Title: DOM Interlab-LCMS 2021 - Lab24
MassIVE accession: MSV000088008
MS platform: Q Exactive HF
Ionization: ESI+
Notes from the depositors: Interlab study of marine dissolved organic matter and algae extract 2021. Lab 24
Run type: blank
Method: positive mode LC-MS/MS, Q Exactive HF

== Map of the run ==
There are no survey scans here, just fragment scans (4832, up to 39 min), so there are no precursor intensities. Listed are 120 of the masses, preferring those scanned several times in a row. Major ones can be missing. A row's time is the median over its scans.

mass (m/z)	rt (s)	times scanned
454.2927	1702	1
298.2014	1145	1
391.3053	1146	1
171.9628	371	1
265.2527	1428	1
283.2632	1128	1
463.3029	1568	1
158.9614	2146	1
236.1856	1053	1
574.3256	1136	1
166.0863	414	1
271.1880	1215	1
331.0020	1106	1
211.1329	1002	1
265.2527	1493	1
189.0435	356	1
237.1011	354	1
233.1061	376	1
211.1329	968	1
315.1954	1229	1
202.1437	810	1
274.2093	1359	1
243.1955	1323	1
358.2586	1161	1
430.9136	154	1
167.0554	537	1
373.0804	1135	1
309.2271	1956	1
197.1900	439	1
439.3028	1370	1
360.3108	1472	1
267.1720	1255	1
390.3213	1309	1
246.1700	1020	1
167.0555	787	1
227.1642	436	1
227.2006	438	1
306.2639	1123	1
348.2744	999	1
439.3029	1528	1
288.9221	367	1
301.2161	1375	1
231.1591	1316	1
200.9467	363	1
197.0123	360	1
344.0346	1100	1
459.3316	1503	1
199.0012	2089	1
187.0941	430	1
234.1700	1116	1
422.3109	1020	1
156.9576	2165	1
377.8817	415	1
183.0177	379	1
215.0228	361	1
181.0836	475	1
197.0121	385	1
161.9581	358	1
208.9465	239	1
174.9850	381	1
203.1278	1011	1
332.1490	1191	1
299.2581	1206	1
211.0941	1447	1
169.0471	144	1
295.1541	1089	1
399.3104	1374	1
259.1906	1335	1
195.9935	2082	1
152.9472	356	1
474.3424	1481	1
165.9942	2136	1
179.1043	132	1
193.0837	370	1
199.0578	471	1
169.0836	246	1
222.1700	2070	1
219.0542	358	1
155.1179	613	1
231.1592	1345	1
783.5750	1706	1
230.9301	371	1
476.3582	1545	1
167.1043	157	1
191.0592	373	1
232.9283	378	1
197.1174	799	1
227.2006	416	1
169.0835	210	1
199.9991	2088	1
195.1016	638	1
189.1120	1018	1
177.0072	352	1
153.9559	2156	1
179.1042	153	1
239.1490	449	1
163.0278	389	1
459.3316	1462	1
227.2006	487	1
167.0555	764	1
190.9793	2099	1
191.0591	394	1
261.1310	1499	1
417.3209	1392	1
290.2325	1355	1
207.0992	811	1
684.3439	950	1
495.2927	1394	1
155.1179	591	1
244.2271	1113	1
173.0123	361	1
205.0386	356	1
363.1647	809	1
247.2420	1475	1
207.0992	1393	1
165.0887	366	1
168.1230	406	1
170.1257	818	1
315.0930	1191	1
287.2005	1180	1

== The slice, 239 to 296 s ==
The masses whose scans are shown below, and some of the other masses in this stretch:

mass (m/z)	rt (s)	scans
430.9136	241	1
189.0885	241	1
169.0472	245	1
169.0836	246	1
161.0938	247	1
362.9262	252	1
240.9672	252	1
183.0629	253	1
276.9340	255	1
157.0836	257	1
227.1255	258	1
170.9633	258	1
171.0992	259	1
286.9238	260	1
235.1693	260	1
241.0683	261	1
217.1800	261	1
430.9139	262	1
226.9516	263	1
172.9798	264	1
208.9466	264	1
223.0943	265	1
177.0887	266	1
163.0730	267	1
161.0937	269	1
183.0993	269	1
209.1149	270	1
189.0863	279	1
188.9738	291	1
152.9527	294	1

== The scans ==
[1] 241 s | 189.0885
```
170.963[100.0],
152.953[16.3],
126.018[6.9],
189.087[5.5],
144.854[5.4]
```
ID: Best ion formula, uncertain: C10H14NaO2+. This ion alone may not settle the call.

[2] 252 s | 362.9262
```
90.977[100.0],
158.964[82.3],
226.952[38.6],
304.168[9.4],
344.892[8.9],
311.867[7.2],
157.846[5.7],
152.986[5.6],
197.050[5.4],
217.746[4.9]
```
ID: Reads as salt cluster ion. (p = 0.80)

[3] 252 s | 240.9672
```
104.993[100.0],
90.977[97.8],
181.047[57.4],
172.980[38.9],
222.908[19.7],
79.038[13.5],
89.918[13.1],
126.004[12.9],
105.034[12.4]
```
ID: Probably not a sample metabolite as such: salt cluster ion, C4H5O6Na4+. (p = 0.97)

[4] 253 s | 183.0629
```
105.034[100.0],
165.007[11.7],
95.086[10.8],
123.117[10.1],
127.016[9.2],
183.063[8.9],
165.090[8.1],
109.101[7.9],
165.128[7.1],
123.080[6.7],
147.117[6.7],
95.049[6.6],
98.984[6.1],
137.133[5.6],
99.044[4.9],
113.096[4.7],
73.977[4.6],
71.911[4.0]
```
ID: Best ion formula, uncertain: C7H12NaO4+. (p = 0.73).
Possible structures for C7H12O4 [M+Na]+ (probability): 3,3-Dimethylglutaric acid, CC(C)(CC(=O)O)CC(=O)O (0.08); 2,2-dimethylglutaric acid, CC(C)(CCC(=O)O)C(=O)O (0.06); something else (0.86)

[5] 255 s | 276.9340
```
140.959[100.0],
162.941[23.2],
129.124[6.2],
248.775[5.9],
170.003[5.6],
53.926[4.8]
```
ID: Reads as inorganic or metal-containing ion. This scan alone may not settle the call. (p = 0.78)

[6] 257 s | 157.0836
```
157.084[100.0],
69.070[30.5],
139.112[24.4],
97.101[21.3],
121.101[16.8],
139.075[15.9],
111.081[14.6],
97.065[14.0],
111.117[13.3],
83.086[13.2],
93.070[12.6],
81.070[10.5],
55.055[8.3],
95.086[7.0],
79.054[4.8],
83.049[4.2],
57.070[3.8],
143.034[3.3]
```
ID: Assigned ions: 97.065 C6H9O+, 83.086 C6H11+, 81.070 C6H9+, 69.070 C5H9+. C6H14NaO3+; most likely C6H14O3 as [M+Na]+. No structure assigned.

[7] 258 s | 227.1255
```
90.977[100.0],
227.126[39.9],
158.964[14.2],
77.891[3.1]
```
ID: Ion formula C10H20NaO4+; adduct and structure open. This ion alone may not settle the call. Some main peaks are unassigned, so the spectrum may be mixed.

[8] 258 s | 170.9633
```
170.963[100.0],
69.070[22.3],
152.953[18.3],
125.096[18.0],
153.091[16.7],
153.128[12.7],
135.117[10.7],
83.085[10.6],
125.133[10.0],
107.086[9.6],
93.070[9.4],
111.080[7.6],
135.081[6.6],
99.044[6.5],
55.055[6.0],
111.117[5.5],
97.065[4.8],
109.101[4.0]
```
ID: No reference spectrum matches. No formula scored well. Mass differences fit H2O to 152.953.

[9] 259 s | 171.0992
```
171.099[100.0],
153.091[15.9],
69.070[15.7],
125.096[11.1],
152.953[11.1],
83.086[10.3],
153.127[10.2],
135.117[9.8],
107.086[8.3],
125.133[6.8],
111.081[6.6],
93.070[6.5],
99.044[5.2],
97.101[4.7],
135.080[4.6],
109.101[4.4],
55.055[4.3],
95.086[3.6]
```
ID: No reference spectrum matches. No formula scored well. Low-mass fragments fit 99.044 C5H7O2+.

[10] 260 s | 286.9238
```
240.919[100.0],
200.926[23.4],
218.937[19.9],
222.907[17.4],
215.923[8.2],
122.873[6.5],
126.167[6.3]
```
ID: Reads as inorganic or metal-containing ion. (p = 0.80)

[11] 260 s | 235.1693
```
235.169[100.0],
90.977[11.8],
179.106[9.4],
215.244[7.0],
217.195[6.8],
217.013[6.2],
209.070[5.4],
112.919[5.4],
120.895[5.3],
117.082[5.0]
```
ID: Best ion formula, uncertain: C15H23O2+.

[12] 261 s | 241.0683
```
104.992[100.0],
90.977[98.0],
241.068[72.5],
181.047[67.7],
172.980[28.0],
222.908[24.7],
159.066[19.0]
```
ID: Assigned ions: 181.047 C7H10NaO4+, 159.066 C7H11O4+. Ion formula C9H14NaO6+; adduct and structure open.

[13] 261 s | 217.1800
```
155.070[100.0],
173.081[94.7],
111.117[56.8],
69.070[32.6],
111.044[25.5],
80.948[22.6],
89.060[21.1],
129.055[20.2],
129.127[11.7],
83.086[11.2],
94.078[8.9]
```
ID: Assigned product ions: 129.127 C8H17O+, 111.117 C8H15+, 69.070 C5H9+. C12H25O3+; most likely C12H24O3 as [M+H]+. No structure assigned.

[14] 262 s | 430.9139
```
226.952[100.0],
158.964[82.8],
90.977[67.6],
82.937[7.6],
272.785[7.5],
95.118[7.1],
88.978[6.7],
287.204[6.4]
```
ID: Reads as salt cluster ion. (p = 0.80)

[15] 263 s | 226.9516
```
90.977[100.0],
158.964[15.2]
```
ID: Reads as salt cluster ion. (p = 0.65)

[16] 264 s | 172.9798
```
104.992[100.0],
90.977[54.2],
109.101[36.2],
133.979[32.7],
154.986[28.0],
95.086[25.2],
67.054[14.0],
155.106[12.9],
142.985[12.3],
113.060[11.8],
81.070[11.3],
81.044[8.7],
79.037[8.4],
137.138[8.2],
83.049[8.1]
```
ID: Probably not a sample metabolite as such: salt cluster ion, C3H4O4Na3+. (p = 0.94)

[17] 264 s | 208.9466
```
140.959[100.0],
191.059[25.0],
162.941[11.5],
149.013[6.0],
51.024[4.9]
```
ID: Reads as inorganic or metal-containing ion. (p = 0.80)

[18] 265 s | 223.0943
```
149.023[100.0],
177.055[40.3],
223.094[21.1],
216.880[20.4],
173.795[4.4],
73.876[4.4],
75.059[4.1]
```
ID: Ion formula C10H16NaO4+; adduct and structure open. This ion alone may not settle the call. Some main peaks are unassigned, so the spectrum may be mixed.

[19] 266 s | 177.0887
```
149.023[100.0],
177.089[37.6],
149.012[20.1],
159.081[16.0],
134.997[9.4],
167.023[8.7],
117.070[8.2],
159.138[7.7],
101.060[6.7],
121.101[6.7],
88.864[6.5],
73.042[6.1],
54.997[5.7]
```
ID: Ion formula C9H14NaO2+; adduct and structure open. This ion alone may not settle the call.

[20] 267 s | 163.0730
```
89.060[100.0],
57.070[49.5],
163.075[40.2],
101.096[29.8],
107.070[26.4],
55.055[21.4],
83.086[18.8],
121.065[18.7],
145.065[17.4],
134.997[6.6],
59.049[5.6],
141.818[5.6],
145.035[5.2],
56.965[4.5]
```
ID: Fragment formulas: 145.065 C10H9O+, 121.065 C8H9O+, 59.049 C3H7O+, 55.055 C4H7+. C10H11O2+; most likely C10H10O2 as [M+H]+. No structure assigned.

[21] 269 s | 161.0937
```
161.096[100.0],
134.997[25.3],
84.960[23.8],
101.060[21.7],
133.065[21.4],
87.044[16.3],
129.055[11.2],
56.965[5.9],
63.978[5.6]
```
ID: C11H13O+; most likely C11H12O as [M+H]+. No structure assigned.

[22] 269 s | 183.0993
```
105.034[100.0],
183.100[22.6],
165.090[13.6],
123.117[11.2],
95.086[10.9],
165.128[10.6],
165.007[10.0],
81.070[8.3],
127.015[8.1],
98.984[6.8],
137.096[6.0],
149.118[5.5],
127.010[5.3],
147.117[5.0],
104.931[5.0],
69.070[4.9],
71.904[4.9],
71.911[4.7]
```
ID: Peaks explained: 95.086 C7H11+, 81.070 C6H9+, 69.070 C5H9+. Best ion formula, uncertain: C8H16NaO3+. Some main peaks are unassigned, so the spectrum may be mixed.

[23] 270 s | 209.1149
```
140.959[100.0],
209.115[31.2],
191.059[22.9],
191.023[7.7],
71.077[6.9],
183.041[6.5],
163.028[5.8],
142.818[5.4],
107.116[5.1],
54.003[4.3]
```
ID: Best ion formula, uncertain: C10H18NaO3+. This ion alone may not settle the call. Some main peaks are unassigned, so the spectrum may be mixed.

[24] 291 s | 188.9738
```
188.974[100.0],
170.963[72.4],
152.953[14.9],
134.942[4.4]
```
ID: Reads as inorganic or metal-containing ion. (p = 0.80)

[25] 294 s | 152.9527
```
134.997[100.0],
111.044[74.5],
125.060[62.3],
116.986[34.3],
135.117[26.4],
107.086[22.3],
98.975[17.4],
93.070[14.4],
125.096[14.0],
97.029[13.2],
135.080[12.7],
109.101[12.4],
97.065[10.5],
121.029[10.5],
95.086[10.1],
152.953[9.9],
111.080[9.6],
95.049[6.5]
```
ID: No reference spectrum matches. No formula scored well.

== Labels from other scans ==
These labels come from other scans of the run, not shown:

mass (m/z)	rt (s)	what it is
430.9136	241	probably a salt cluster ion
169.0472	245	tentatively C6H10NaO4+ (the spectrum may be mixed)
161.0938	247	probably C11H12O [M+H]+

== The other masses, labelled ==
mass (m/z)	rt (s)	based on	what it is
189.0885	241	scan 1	tentatively C10H14NaO2+
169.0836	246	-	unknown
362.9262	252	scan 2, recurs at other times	probably a salt cluster ion (perhaps background, or a peak's tail)
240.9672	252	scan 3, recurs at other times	probably a salt cluster ion (perhaps background, or a peak's tail)
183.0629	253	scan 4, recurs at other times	tentatively C7H12NaO4+ (perhaps background, or a peak's tail)
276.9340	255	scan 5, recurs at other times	probably an inorganic or metal-containing ion (perhaps background, or a peak's tail)
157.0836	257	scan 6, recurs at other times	probably C6H14O3 [M+Na]+ (perhaps background, or a peak's tail)
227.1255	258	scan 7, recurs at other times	probably C10H20NaO4+ (the spectrum may be mixed) (perhaps background, or a peak's tail)
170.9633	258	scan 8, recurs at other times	unknown (perhaps background, or a peak's tail)
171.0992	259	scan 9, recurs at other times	unknown (perhaps background, or a peak's tail)
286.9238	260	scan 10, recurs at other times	probably an inorganic or metal-containing ion (perhaps background, or a peak's tail)
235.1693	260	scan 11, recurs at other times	tentatively C15H23O2+ (perhaps background, or a peak's tail)
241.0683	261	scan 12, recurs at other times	probably C9H14NaO6+ (perhaps background, or a peak's tail)
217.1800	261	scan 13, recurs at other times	probably C12H24O3 [M+H]+ (perhaps background, or a peak's tail)
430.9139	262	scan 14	probably a salt cluster ion
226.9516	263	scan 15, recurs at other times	probably a salt cluster ion (perhaps background, or a peak's tail)
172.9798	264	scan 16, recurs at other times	probably a salt cluster ion (perhaps background, or a peak's tail)
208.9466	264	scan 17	probably an inorganic or metal-containing ion
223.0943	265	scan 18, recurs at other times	probably C10H16NaO4+ (the spectrum may be mixed) (perhaps background, or a peak's tail)
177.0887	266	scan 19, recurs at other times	probably C9H14NaO2+ (perhaps background, or a peak's tail)
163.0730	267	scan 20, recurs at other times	probably C10H10O2 [M+H]+ (perhaps background, or a peak's tail)
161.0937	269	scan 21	probably C11H12O [M+H]+
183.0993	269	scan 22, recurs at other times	tentatively C8H16NaO3+ (the spectrum may be mixed) (perhaps background, or a peak's tail)
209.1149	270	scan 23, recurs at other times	tentatively C10H18NaO3+ (the spectrum may be mixed) (perhaps background, or a peak's tail)
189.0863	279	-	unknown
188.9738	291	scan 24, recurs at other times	probably an inorganic or metal-containing ion (perhaps background, or a peak's tail)
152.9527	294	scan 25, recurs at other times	unknown (perhaps background, or a peak's tail)